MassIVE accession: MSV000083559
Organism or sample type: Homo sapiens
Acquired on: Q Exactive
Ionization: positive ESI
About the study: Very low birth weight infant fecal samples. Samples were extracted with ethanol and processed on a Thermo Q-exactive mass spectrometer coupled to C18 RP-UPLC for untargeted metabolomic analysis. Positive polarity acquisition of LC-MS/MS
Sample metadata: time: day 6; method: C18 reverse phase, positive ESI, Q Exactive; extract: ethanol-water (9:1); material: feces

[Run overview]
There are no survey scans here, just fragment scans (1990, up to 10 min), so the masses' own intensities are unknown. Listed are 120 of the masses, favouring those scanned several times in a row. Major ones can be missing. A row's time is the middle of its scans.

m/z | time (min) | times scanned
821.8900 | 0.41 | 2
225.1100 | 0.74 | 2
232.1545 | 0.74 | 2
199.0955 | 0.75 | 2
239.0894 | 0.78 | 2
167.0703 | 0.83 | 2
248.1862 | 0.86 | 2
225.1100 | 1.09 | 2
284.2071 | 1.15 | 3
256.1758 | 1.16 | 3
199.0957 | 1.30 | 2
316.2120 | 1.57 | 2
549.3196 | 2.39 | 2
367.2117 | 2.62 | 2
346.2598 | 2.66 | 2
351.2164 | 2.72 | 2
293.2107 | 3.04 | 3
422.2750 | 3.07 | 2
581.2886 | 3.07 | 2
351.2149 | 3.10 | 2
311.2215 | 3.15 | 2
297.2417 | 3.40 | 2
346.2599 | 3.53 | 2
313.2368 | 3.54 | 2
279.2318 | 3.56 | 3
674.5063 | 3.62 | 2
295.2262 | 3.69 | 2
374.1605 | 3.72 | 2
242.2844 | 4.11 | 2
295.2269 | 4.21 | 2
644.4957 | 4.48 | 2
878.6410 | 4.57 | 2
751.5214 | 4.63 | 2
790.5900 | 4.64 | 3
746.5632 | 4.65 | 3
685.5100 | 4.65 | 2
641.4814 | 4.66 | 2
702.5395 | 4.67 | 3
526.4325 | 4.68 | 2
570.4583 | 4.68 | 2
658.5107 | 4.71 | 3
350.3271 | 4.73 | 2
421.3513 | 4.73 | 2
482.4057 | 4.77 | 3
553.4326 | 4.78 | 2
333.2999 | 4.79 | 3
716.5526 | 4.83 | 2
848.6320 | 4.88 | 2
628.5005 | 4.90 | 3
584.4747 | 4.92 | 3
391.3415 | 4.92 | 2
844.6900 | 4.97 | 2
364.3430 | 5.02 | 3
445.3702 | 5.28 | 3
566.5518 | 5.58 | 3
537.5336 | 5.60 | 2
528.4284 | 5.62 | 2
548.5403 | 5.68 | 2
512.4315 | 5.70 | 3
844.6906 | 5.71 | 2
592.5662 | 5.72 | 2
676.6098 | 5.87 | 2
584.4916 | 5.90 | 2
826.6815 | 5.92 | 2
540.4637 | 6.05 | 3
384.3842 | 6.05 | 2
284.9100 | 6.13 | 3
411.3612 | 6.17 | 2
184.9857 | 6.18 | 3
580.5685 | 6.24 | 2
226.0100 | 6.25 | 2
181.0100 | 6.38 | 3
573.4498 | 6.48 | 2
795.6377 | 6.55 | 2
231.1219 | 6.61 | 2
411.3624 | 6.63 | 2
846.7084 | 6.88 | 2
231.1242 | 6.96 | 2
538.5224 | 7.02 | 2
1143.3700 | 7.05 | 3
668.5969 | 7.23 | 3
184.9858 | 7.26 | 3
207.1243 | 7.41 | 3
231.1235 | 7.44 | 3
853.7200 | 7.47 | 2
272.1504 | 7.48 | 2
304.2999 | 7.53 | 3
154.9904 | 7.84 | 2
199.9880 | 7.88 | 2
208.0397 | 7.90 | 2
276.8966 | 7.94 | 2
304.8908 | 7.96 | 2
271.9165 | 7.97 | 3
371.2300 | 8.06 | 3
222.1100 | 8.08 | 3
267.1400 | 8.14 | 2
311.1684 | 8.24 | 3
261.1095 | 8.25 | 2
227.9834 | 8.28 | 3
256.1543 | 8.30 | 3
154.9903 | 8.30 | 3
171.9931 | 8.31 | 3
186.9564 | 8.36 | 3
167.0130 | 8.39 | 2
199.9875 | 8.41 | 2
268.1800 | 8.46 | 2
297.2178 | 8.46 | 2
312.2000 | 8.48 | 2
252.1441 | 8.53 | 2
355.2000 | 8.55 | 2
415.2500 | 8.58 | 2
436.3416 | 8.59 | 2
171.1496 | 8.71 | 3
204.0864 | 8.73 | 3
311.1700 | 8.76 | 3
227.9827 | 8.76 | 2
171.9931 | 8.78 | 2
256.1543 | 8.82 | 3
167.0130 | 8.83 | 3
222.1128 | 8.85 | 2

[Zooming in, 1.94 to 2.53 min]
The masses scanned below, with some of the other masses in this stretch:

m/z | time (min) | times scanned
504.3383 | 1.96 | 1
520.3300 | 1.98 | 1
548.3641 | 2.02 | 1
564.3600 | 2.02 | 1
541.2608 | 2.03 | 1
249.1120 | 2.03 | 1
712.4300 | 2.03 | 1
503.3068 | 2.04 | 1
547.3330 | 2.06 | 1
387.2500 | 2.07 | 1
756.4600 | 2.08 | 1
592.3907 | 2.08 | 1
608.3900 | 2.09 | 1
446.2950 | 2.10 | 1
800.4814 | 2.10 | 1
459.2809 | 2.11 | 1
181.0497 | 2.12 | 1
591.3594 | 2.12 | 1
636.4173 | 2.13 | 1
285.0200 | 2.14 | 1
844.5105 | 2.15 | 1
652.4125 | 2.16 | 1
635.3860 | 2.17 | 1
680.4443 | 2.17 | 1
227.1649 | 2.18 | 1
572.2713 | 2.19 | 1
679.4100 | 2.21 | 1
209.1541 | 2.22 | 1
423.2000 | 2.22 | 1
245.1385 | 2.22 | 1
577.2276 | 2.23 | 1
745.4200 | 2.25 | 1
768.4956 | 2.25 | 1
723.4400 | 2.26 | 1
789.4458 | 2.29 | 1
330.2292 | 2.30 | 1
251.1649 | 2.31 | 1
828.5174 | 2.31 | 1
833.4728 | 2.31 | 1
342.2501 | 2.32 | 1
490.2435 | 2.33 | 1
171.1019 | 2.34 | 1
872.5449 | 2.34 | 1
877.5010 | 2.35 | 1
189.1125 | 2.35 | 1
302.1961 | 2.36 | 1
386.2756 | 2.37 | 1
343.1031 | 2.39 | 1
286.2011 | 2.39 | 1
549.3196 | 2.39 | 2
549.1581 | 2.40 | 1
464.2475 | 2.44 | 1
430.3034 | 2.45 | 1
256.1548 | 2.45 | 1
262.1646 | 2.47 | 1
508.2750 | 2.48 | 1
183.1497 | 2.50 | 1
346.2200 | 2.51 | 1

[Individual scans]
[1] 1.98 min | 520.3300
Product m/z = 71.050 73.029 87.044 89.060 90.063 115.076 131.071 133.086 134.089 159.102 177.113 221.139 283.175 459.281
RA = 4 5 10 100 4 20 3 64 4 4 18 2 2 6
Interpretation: C22H46O12, seen as [M+NH4]+. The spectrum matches undecaethylene glycol, OCCOCCOCCOCCOCCOCCOCCOCCOCCOCCOCCO (MSI level 2). Belongs to Organic oxygen compounds / Organooxygen compounds.
Peak formulas, by exact mass:
  221.139 = C10H21O5+ from *CCOCCOCCOCCOCCO
  177.113 = C8H17O4+ from *CCOCCOCCOCCO
  133.086 = C6H13O3+ from *CCOCCOCCO
  131.071 = C6H11O3+
  89.060 = C4H9O2+ from *CCOCCO
  87.044 = C4H7O2+

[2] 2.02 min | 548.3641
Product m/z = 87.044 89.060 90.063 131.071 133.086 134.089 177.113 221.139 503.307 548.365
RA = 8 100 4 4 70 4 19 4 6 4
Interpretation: C24H54NO12+; most likely C24H50O12 as [M+NH4]+. No structure assigned. Class: Organooxygen compounds.
Peak formulas, by exact mass:
  548.365 = C24H54NO12+ (precursor)
  503.307 = C22H47O12+
  177.113 = C8H17O4+
  133.086 = C6H13O3+
  89.060 = C4H9O2+
  87.044 = C4H7O2+
Candidates for C24H50O12 [M+NH4]+, with the chance of each:
  0.13 CCOCCOCCOCCOCCOCCOCCOCCOCCOCCOCCOCCO (in silico)
  0.87 something else

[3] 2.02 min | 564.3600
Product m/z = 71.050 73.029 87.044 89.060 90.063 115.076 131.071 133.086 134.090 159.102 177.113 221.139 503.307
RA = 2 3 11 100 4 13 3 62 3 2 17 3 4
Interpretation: C24H50O13, [M+NH4]+: dodecaethylene glycol or an isomer (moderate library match). OCCOCCOCCOCCOCCOCCOCCOCCOCCOCCOCCOCCO. Compound class: Organic oxygen compounds / Organooxygen compounds.
Peak formulas, by exact mass:
  503.307 = C22H47O12+
  221.139 = C10H21O5+
  177.113 = C8H17O4+
  133.086 = C6H13O3+
  131.071 = C6H11O3+
  89.060 = C4H9O2+
  87.044 = C4H7O2+

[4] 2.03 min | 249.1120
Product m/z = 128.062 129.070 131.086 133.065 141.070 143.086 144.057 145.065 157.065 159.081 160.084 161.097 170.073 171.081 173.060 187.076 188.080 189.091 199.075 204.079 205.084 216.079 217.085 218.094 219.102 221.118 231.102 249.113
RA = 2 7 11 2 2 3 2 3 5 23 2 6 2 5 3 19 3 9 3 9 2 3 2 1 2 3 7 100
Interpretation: The ion is C14H17O4+.
Peak formulas, by exact mass:
  249.113 = C14H17O4+ (precursor)
  231.102 = C14H15O3+
  221.118 = C13H17O3+
  219.102 = C13H15O3+
  217.085 = C13H13O3+
  216.079 = C13H12O3+•
  204.079 = C12H12O3+•
  199.075 = C13H11O2+
  189.091 = C12H13O2+
  187.076 = C12H11O2+
  173.060 = C11H9O2+
  171.081 = C12H11O+
  170.073 = C12H10O+•
  161.097 = C11H13O+
  159.081 = C11H11O+
  157.065 = C11H9O+
  145.065 = C10H9O+
  143.086 = C11H11+
  141.070 = C11H9+
  133.065 = C9H9O+
  131.086 = C10H11+
  129.070 = C10H9+

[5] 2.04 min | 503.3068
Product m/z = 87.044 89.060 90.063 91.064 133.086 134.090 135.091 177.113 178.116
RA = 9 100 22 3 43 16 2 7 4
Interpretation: Comes out with scan 1, and together they fit one molecule, C22H46O12, as [M+NH4]+ there and [M+H]+ here. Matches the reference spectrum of undecaethylene glycol. Formula C22H46O12, ion [M+H]+, structure OCCOCCOCCOCCOCCOCCOCCOCCOCCOCCOCCO. Isomers are not excluded. Belongs to Organic oxygen compounds / Organooxygen compounds.
Peak formulas, by exact mass:
  177.113 = C8H17O4+ from *CCOCCOCCOCCO
  133.086 = C6H13O3+ from *CCOCCOCCO
  89.060 = C4H9O2+ from *CCOCCO
  87.044 = C4H7O2+

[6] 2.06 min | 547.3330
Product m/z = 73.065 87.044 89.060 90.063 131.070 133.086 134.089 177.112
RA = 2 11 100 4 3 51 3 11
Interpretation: Comes out with scan 3, and the two masses fit one molecule, C24H50O13, as [M+NH4]+ there and [M+H]+ here. Likely dodecaethylene glycol, OCCOCCOCCOCCOCCOCCOCCOCCOCCOCCOCCOCCO (C24H50O13, [M+H]+). Class: Organooxygen compounds.
Peak formulas, by exact mass:
  177.112 = C8H17O4+ from *CCOCCOCCOCCO
  133.086 = C6H13O3+ from *CCOCCOCCO
  89.060 = C4H9O2+ from *CCOCCO
  87.044 = C4H7O2+
Candidates for C24H50O13 [M+H]+, with the chance of each:
  0.84 dodecaethylene glycol, OCCOCCOCCOCCOCCOCCOCCOCCOCCOCCOCCOCCO
  0.16 something else

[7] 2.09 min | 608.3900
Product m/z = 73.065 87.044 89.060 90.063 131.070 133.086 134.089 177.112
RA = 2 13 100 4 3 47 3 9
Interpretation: [M+NH4]+ of C26H54O14. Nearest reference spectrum HO-PEG13-OH, OCCOCCOCCOCCOCCOCCOCCOCCOCCOCCOCCOCCOCCO; the fit is partial, so an isomer is as likely.
Peak formulas, by exact mass:
  177.112 = C8H17O4+
  133.086 = C6H13O3+
  89.060 = C4H9O2+
  87.044 = C4H7O2+
  73.065 = C4H9O+

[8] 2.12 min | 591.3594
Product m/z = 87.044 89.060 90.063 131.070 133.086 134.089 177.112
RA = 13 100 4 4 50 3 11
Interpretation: Elutes with scan 7, and the two masses fit one molecule, C26H54O14, as [M+NH4]+ there and [M+H]+ here. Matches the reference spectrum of HO-PEG13-OH. Formula C26H54O14, ion [M+H]+, structure OCCOCCOCCOCCOCCOCCOCCOCCOCCOCCOCCOCCOCCO. Stereochemistry is not determined.
Peak formulas, by exact mass:
  177.112 = C8H17O4+ from *CCOCCOCCOCCO
  133.086 = C6H13O3+ from *CCOCCOCCO
  131.070 = C6H11O3+
  89.060 = C4H9O2+ from *CCOCCO
  87.044 = C4H7O2+

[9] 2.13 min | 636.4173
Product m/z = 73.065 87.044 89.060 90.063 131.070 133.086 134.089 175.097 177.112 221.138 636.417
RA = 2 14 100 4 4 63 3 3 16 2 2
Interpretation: C28H62NO14+; most likely C28H58O14 as [M+NH4]+. No structure assigned. Class: Organooxygen compounds.
Peak formulas, by exact mass:
  636.417 = C28H62NO14+ (precursor)
  177.112 = C8H17O4+
  133.086 = C6H13O3+
  89.060 = C4H9O2+
  87.044 = C4H7O2+
Candidates for C28H58O14 [M+NH4]+, with the chance of each:
  0.19 CCOCCOCCOCCOCCOCCOCCOCCOCCOCCOCCOCCOCCOCCO
  0.13 OCCOCCOCCOCCOCCOCCOCCCCOCCOCCOCCOCCOCCOCCO (in silico)
  0.68 something else

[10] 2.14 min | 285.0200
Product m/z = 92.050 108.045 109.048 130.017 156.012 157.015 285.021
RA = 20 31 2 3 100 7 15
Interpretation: Putatively Sulfachloropyridazine (C10H9ClN4O2S, [M+H]+): Nc1ccc(S(=O)(=O)Nc2ccc(Cl)nn2)cc1 The isomer Sulfaclozine (Nc1ccc(S(=O)(=O)Nc2cncc(Cl)n2)cc1) fits about as well. Belongs to Benzenoids / Benzene and substituted derivatives.
Peak formulas, by exact mass:
  285.021 = C10H10ClN4O2S+ (precursor)
  156.012 = C6H6NO2S+
  130.017 = C4H5ClN3+
  108.045 = C6H6NO+
  92.050 = C6H6N+

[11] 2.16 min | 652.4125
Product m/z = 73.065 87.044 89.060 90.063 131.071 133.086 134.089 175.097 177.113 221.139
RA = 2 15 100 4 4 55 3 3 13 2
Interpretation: Tentative: HO-PEG14-OH (C28H58O15, [M+NH4]+), OCCOCCOCCOCCOCCOCCOCCOCCOCCOCCOCCOCCOCCOCCO, or a close isomer.
Peak formulas, by exact mass:
  221.139 = C10H21O5+
  177.113 = C8H17O4+
  175.097 = C8H15O4+
  133.086 = C6H13O3+
  131.071 = C6H11O3+
  89.060 = C4H9O2+
  87.044 = C4H7O2+
  73.065 = C4H9O+

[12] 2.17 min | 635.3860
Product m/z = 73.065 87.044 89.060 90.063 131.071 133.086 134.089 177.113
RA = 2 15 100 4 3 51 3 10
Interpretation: Comes out with scan 11, and the two masses fit one molecule, C28H58O15, as [M+NH4]+ there and [M+H]+ here. Likely HO-PEG14-OH, OCCOCCOCCOCCOCCOCCOCCOCCOCCOCCOCCOCCOCCOCCO (C28H58O15, [M+H]+). Class: Organooxygen compounds.
Peak formulas, by exact mass:
  177.113 = C8H17O4+ from *CCOCCOCCOCCO
  133.086 = C6H13O3+ from *CCOCCOCCO
  89.060 = C4H9O2+ from *CCOCCO
  87.044 = C4H7O2+
Candidates for C28H58O15 [M+H]+, with the chance of each:
  0.83 HO-PEG14-OH, OCCOCCOCCOCCOCCOCCOCCOCCOCCOCCOCCOCCOCCOCCO
  0.17 something else

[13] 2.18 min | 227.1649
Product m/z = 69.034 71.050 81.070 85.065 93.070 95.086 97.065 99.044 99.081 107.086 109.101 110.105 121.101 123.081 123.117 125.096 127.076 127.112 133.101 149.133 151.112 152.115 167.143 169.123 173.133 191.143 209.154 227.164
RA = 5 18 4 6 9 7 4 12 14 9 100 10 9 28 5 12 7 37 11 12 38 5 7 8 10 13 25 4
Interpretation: C13H23O3+; most likely C13H22O3 as [M+H]+. No structure assigned.
Peak formulas, by exact mass:
  227.164 = C13H23O3+ (precursor)
  209.154 = C13H21O2+
  191.143 = C13H19O+
  173.133 = C13H17+
  169.123 = C10H17O2+
  167.143 = C11H19O+
  151.112 = C10H15O+
  149.133 = C11H17+
  133.101 = C10H13+
  127.112 = C8H15O+
  127.076 = C7H11O2+
  125.096 = C8H13O+
  123.117 = C9H15+
  123.081 = C8H11O+
  121.101 = C9H13+
  109.101 = C8H13+
  107.086 = C8H11+
  99.081 = C6H11O+
  99.044 = C5H7O2+
  97.065 = C6H9O+
  95.086 = C7H11+
  93.070 = C7H9+
  85.065 = C5H9O+
  81.070 = C6H9+
  71.050 = C4H7O+
  69.034 = C4H5O+
Candidates for C13H22O3 [M+H]+, with the chance of each:
  0.12 6,6-dimethyl-2,5,10-undecanetrione, CC(=O)CCCC(C)(C)C(=O)CCC(C)=O
  0.88 something else

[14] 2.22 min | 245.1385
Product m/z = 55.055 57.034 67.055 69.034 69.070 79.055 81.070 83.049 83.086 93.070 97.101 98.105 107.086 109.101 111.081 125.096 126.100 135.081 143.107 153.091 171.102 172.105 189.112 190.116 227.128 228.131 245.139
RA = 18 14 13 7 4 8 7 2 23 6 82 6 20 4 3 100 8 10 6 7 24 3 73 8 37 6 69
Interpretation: The ion is C12H21O5+.
Peak formulas, by exact mass:
  245.139 = C12H21O5+ (precursor)
  227.128 = C12H19O4+
  189.112 = C9H17O4+
  171.102 = C9H15O3+
  153.091 = C9H13O2+
  143.107 = C8H15O2+
  135.081 = C9H11O+
  125.096 = C8H13O+
  107.086 = C8H11+
  97.101 = C7H13+
  93.070 = C7H9+
  83.086 = C6H11+
  81.070 = C6H9+
  79.055 = C6H7+
  69.070 = C5H9+
  69.034 = C4H5O+
  67.055 = C5H7+
  57.034 = C3H5O+
  55.055 = C4H7+

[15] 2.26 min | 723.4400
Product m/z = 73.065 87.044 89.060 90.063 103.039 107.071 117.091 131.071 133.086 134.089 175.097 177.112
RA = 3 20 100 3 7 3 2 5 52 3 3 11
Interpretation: HO-PEG16-OH, OCCOCCOCCOCCOCCOCCOCCOCCOCCOCCOCCOCCOCCOCCOCCOCCO; C32H66O17, [M+H]+. No standard was run. Class: Organooxygen compounds.
Peak formulas, by exact mass:
  177.112 = C8H17O4+ from *CCOCCOCCOCCO
  133.086 = C6H13O3+ from *CCOCCOCCO
  131.071 = C6H11O3+
  103.039 = C4H7O3+
  89.060 = C4H9O2+ from *CCOCCO
  87.044 = C4H7O2+
Candidates for C32H66O17 [M+H]+, with the chance of each:
  0.95 HO-PEG16-OH, OCCOCCOCCOCCOCCOCCOCCOCCOCCOCCOCCOCCOCCOCCOCCOCCO
  0.05 something else

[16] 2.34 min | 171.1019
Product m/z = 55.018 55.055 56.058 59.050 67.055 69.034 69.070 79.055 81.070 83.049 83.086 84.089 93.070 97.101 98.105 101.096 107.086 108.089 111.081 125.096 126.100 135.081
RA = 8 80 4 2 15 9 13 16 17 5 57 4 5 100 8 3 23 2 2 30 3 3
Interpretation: The ion is C9H15O3+. Class: Lactones.
Peak formulas, by exact mass:
  125.096 = C8H13O+
  107.086 = C8H11+
  97.101 = C7H13+
  93.070 = C7H9+
  83.086 = C6H11+
  83.049 = C5H7O+
  81.070 = C6H9+
  79.055 = C6H7+
  69.070 = C5H9+
  69.034 = C4H5O+
  67.055 = C5H7+
  55.055 = C4H7+
  55.018 = C3H3O+

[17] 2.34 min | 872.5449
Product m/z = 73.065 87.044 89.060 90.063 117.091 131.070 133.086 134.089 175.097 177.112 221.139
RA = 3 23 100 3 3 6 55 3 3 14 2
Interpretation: Likely OCCOCCOCCOCCOCCOCCOCCOCCOCCOCCOCCOCCOCCOCCOCCOCCOCCOCCOCCO (C38H78O20, [M+NH4]+). Class: Organooxygen compounds.
Peak formulas, by exact mass:
  177.112 = C8H17O4+ from *CCOCCOCCOCCO
  133.086 = C6H13O3+ from *CCOCCOCCO
  131.070 = C6H11O3+
  89.060 = C4H9O2+ from *CCOCCO
  87.044 = C4H7O2+
Candidates for C38H78O20 [M+NH4]+, with the chance of each:
  0.73 OCCOCCOCCOCCOCCOCCOCCOCCOCCOCCOCCOCCOCCOCCOCCOCCOCCOCCOCCO
  0.27 something else

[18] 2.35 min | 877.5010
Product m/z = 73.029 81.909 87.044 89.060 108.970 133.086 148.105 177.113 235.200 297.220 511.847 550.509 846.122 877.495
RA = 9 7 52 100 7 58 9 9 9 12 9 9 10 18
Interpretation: Elutes with scan 17, and together they fit one molecule, C38H78O20, as [M+NH4]+ there and [M+Na]+ here. Tentatively OCCOCCOCCOCCOCCOCCOCCOCCOCCOCCOCCOCCOCCOCCOCCOCCOCCOCCOCCO (C38H78O20, [M+Na]+). Class: Organooxygen compounds. Another ion of the same compound would help confirm this.
Peak formulas, by exact mass:
  877.495 = C38H78NaO20+ (precursor)
  177.113 = C8H17O4+
  133.086 = C6H13O3+
  89.060 = C4H9O2+
  87.044 = C4H7O2+
  73.029 = C3H5O2+

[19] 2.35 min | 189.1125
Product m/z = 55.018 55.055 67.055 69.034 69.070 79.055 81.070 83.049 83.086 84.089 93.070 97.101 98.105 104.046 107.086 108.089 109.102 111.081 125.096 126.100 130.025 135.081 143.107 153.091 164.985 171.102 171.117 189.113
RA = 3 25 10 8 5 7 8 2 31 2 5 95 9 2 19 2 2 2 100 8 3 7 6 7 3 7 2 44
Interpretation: C9H17O4+; most likely C9H16O4 as [M+H]+. No structure assigned. Class: Fatty Acyls.
Peak formulas, by exact mass:
  189.113 = C9H17O4+ (precursor)
  171.102 = C9H15O3+
  153.091 = C9H13O2+
  143.107 = C8H15O2+
  135.081 = C9H11O+
  125.096 = C8H13O+
  107.086 = C8H11+
  97.101 = C7H13+
  93.070 = C7H9+
  83.086 = C6H11+
  81.070 = C6H9+
  79.055 = C6H7+
  69.070 = C5H9+
  69.034 = C4H5O+
  67.055 = C5H7+
  55.055 = C4H7+
Candidates for C9H16O4 [M+H]+, with the chance of each:
  0.26 Azelaic acid, O=C(O)CCCCCCCC(=O)O
  0.03 3-ethylheptanedioic acid, CCC(CCCC(=O)O)CC(=O)O
  0.03 3,4-dimethylheptanedioic acid, CC(CCC(=O)O)C(C)CC(=O)O
  0.68 something else

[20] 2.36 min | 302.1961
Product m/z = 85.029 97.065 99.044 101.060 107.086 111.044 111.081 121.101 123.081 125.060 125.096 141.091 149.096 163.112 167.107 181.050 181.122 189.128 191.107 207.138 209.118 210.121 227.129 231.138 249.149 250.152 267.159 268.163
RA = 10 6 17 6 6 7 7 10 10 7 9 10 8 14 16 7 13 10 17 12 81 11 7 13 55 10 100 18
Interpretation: C15H28NO5+; most likely C15H24O5 as [M+NH4]+. No structure assigned.
Peak formulas, by exact mass:
  267.159 = C15H23O4+
  249.149 = C15H21O3+
  231.138 = C15H19O2+
  227.129 = C12H19O4+
  209.118 = C12H17O3+
  207.138 = C13H19O2+
  191.107 = C12H15O2+
  189.128 = C13H17O+
  181.122 = C11H17O2+
  167.107 = C10H15O2+
  163.112 = C11H15O+
  149.096 = C10H13O+
  141.091 = C8H13O2+
  125.096 = C8H13O+
  125.060 = C7H9O2+
  123.081 = C8H11O+
  121.101 = C9H13+
  111.081 = C7H11O+
  111.044 = C6H7O2+
  107.086 = C8H11+
  101.060 = C5H9O2+
  99.044 = C5H7O2+
  97.065 = C6H9O+
  85.029 = C4H5O2+

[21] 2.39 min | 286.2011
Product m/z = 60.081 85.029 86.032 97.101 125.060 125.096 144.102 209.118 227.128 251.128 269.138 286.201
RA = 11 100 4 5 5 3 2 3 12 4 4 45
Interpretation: The ion is C15H28NO4+. Class: Fatty Acyls.
Peak formulas, by exact mass:
  286.201 = C15H28NO4+ (precursor)
  227.128 = C12H19O4+
  125.060 = C7H9O2+
  97.101 = C7H13+
  85.029 = C4H5O2+
  60.081 = C3H10N+

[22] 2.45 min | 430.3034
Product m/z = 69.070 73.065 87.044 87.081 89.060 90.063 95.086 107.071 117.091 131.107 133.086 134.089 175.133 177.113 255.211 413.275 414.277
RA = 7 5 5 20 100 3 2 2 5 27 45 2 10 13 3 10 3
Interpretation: Tentatively CCCOCCOCCOCCOCCOCCOCCOCCOCCO (C19H40O9, [M+NH4]+). Class: Organooxygen compounds.
Peak formulas, by exact mass:
  413.275 = C19H41O9+
  177.113 = C8H17O4+
  175.133 = C9H19O3+
  133.086 = C6H13O3+
  131.107 = C7H15O2+
  117.091 = C6H13O2+
  89.060 = C4H9O2+
  87.081 = C5H11O+
  87.044 = C4H7O2+
  73.065 = C4H9O+
  69.070 = C5H9+
Candidates for C19H40O9 [M+NH4]+, with the chance of each:
  0.54 CCCOCCOCCOCCOCCOCCOCCOCCOCCO
  0.07 CC(C)OCCOCCOCCOCCOCCOCCOCCOCCO
  0.39 something else

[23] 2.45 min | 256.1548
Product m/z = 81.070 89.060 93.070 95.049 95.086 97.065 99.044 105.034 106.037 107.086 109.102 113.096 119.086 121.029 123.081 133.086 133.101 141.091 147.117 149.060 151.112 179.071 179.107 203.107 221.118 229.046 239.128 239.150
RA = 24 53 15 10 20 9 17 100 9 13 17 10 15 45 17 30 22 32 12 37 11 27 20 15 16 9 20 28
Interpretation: C13H22NO4+; most likely C13H18O4 as [M+NH4]+. No structure assigned.
Peak formulas, by exact mass:
  239.128 = C13H19O4+
  221.118 = C13H17O3+
  203.107 = C13H15O2+
  179.107 = C11H15O2+
  179.071 = C10H11O3+
  151.112 = C10H15O+
  147.117 = C11H15+
  141.091 = C8H13O2+
  133.101 = C10H13+
  133.086 = C6H13O3+
  123.081 = C8H11O+
  121.029 = C7H5O2+
  119.086 = C9H11+
  113.096 = C7H13O+
  109.102 = C8H13+
  107.086 = C8H11+
  105.034 = C7H5O+
  99.044 = C5H7O2+
  97.065 = C6H9O+
  95.086 = C7H11+
  95.049 = C6H7O+
  93.070 = C7H9+
  89.060 = C4H9O2+
  81.070 = C6H9+

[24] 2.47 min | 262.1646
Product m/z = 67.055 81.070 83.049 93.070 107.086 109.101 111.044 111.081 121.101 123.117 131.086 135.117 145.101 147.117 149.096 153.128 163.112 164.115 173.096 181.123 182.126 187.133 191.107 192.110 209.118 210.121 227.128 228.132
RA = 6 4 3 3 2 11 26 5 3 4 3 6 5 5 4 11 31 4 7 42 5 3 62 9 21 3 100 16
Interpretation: C12H24NO5+; most likely C12H20O5 as [M+NH4]+. No structure assigned.
Peak formulas, by exact mass:
  227.128 = C12H19O4+
  209.118 = C12H17O3+
  191.107 = C12H15O2+
  181.123 = C11H17O2+
  173.096 = C12H13O+
  163.112 = C11H15O+
  153.128 = C10H17O+
  147.117 = C11H15+
  145.101 = C11H13+
  135.117 = C10H15+
  123.117 = C9H15+
  111.081 = C7H11O+
  111.044 = C6H7O2+
  109.101 = C8H13+
  67.055 = C5H7+

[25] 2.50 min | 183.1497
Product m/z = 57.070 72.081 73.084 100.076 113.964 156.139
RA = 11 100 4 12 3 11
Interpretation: The ion is C10H19N2O+.
Peak formulas, by exact mass:
  156.139 = C9H18NO+
  100.076 = C5H10NO+
  72.081 = C4H10N+
  57.070 = C4H9+

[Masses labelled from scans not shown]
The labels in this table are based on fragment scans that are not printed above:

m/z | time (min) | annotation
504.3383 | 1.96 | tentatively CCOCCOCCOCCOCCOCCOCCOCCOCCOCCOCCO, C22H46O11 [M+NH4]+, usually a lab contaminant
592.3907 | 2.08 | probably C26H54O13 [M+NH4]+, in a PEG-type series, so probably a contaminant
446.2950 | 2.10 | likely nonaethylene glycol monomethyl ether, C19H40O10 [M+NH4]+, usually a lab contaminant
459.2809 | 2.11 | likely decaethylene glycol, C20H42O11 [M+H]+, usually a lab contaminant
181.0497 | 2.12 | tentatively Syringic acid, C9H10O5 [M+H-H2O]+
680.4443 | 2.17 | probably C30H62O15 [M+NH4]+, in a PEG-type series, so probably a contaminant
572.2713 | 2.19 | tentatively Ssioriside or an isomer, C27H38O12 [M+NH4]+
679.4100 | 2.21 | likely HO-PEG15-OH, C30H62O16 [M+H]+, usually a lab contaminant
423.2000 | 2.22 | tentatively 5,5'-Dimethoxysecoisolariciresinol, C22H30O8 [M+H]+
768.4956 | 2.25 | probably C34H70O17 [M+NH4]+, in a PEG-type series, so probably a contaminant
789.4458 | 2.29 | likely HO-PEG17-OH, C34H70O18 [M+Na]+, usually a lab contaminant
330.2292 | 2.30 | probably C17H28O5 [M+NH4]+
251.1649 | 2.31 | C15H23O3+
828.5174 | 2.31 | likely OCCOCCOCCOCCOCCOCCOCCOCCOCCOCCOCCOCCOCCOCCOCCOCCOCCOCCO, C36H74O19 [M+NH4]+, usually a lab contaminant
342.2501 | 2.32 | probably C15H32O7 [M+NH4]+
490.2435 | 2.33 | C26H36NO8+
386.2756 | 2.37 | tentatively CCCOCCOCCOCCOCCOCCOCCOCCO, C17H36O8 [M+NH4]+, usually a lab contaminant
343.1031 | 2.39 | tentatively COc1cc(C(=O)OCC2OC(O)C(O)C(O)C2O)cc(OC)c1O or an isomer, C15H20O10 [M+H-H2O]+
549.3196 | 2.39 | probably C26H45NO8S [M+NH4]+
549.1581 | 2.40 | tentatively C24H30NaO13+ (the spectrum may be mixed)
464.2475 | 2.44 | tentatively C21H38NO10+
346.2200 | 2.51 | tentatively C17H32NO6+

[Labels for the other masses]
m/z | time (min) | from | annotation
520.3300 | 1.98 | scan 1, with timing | probably [M+NH4]+ of the molecule that gives 503.3068 (putatively undecaethylene glycol), usually a lab contaminant
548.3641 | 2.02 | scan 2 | probably C24H50O12 [M+NH4]+, in a PEG-type series, so probably a contaminant
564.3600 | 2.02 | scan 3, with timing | probably [M+NH4]+ of the molecule that gives 547.3330 (likely dodecaethylene glycol), usually a lab contaminant
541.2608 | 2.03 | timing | probably [M+K]+ of the molecule that gives 503.3068 (putatively undecaethylene glycol), usually a lab contaminant
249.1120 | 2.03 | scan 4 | C14H17O4+
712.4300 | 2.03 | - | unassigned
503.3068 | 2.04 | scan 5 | putatively undecaethylene glycol, C22H46O12 [M+H]+, usually a lab contaminant
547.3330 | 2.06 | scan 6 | likely dodecaethylene glycol, C24H50O13 [M+H]+, usually a lab contaminant
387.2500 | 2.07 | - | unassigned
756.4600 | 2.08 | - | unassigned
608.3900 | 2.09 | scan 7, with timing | probably [M+NH4]+ of the molecule that gives 591.3594 (putatively HO-PEG13-OH), usually a lab contaminant
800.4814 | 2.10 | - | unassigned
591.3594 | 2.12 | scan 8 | putatively HO-PEG13-OH, C26H54O14 [M+H]+, usually a lab contaminant
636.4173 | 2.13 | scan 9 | probably C28H58O14 [M+NH4]+, in a PEG-type series, so probably a contaminant
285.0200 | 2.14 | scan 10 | putatively Sulfachloropyridazine or an isomer, C10H9ClN4O2S [M+H]+, often an added standard
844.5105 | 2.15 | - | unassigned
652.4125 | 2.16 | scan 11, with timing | probably [M+NH4]+ of the molecule that gives 635.3860 (likely HO-PEG14-OH), usually a lab contaminant
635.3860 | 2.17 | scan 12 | likely HO-PEG14-OH, C28H58O15 [M+H]+, usually a lab contaminant
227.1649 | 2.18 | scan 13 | probably C13H22O3 [M+H]+
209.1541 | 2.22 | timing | probably [M+H-H2O]+ of the molecule that gives 227.1649 (C13H22O3)
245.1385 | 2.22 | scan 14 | C12H21O5+
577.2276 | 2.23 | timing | probably [M+Na]+ of the molecule that gives 572.2713 (tentatively Ssioriside or an isomer)
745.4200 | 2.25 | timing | probably [M+Na]+ of the molecule that gives 723.4400 (HO-PEG16-OH), usually a lab contaminant
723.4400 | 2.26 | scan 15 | HO-PEG16-OH, C32H66O17 [M+H]+, usually a lab contaminant
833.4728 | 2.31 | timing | probably [M+Na]+ of the molecule that gives 828.5174 (C36H74O19), usually a lab contaminant
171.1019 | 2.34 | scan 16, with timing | probably [M+H-H2O]+ of the molecule that gives 189.1125 (C9H16O4)
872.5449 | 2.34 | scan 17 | likely OCCOCCOCCOCCOCCOCCOCCOCCOCCOCCOCCOCCOCCOCCOCCOCCOCCOCCOCCO, C38H78O20 [M+NH4]+, usually a lab contaminant
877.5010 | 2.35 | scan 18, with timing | probably [M+Na]+ of the molecule that gives 872.5449 (C38H78O20), usually a lab contaminant
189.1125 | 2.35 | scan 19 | probably C9H16O4 [M+H]+
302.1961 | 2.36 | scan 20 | probably C15H24O5 [M+NH4]+
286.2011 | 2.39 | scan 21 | C15H28NO4+
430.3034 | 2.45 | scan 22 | tentatively CCCOCCOCCOCCOCCOCCOCCOCCOCCO, C19H40O9 [M+NH4]+, usually a lab contaminant
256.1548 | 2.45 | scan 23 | probably C13H18O4 [M+NH4]+
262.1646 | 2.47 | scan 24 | probably C12H20O5 [M+NH4]+
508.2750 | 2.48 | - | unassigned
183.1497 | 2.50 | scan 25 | C10H19N2O+

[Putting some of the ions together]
- At 2.04 min, 3 masses probably come from one molecule, putatively undecaethylene glycol (C22H46O12), usually a lab contaminant: 503.3068 [M+H]+, 520.3300 [M+NH4]+ and 541.2608 [M+K]+.
- At 2.06 min, 2 masses probably come from one molecule, likely dodecaethylene glycol (C24H50O13), usually a lab contaminant: 547.3330 [M+H]+ and 564.3600 [M+NH4]+.
- At 2.12 min, 2 masses probably come from one molecule, putatively HO-PEG13-OH (C26H54O14), usually a lab contaminant: 591.3594 [M+H]+ and 608.3900 [M+NH4]+.
- At 2.17 min, 2 masses probably come from one molecule, likely HO-PEG14-OH (C28H58O15), usually a lab contaminant: 635.3860 [M+H]+ and 652.4125 [M+NH4]+.
- At 2.18 min, 2 masses probably come from one molecule, C13H22O3: 227.1649 [M+H]+ and 209.1541 [M+H-H2O]+.
- At 2.19 min, 2 masses probably come from one molecule, tentatively Ssioriside or an isomer (C27H38O12): 572.2713 [M+NH4]+ and 577.2276 [M+Na]+.
- At 2.26 min, 2 masses probably come from one molecule, HO-PEG16-OH (C32H66O17), usually a lab contaminant: 723.4400 [M+H]+ and 745.4200 [M+Na]+.
- At 2.31 min, 2 masses probably come from one molecule, likely OCCOCCOCCOCCOCCOCCOCCOCCOCCOCCOCCOCCOCCOCCOCCOCCOCCOCCO (C36H74O19), usually a lab contaminant: 828.5174 [M+NH4]+ and 833.4728 [M+Na]+.
- At 2.34 min, 2 masses probably come from one molecule, likely OCCOCCOCCOCCOCCOCCOCCOCCOCCOCCOCCOCCOCCOCCOCCOCCOCCOCCOCCO (C38H78O20), usually a lab contaminant: 872.5449 [M+NH4]+ and 877.5010 [M+Na]+.
- At 2.35 min, 2 masses probably come from one molecule, C9H16O4: 189.1125 [M+H]+ and 171.1019 [M+H-H2O]+.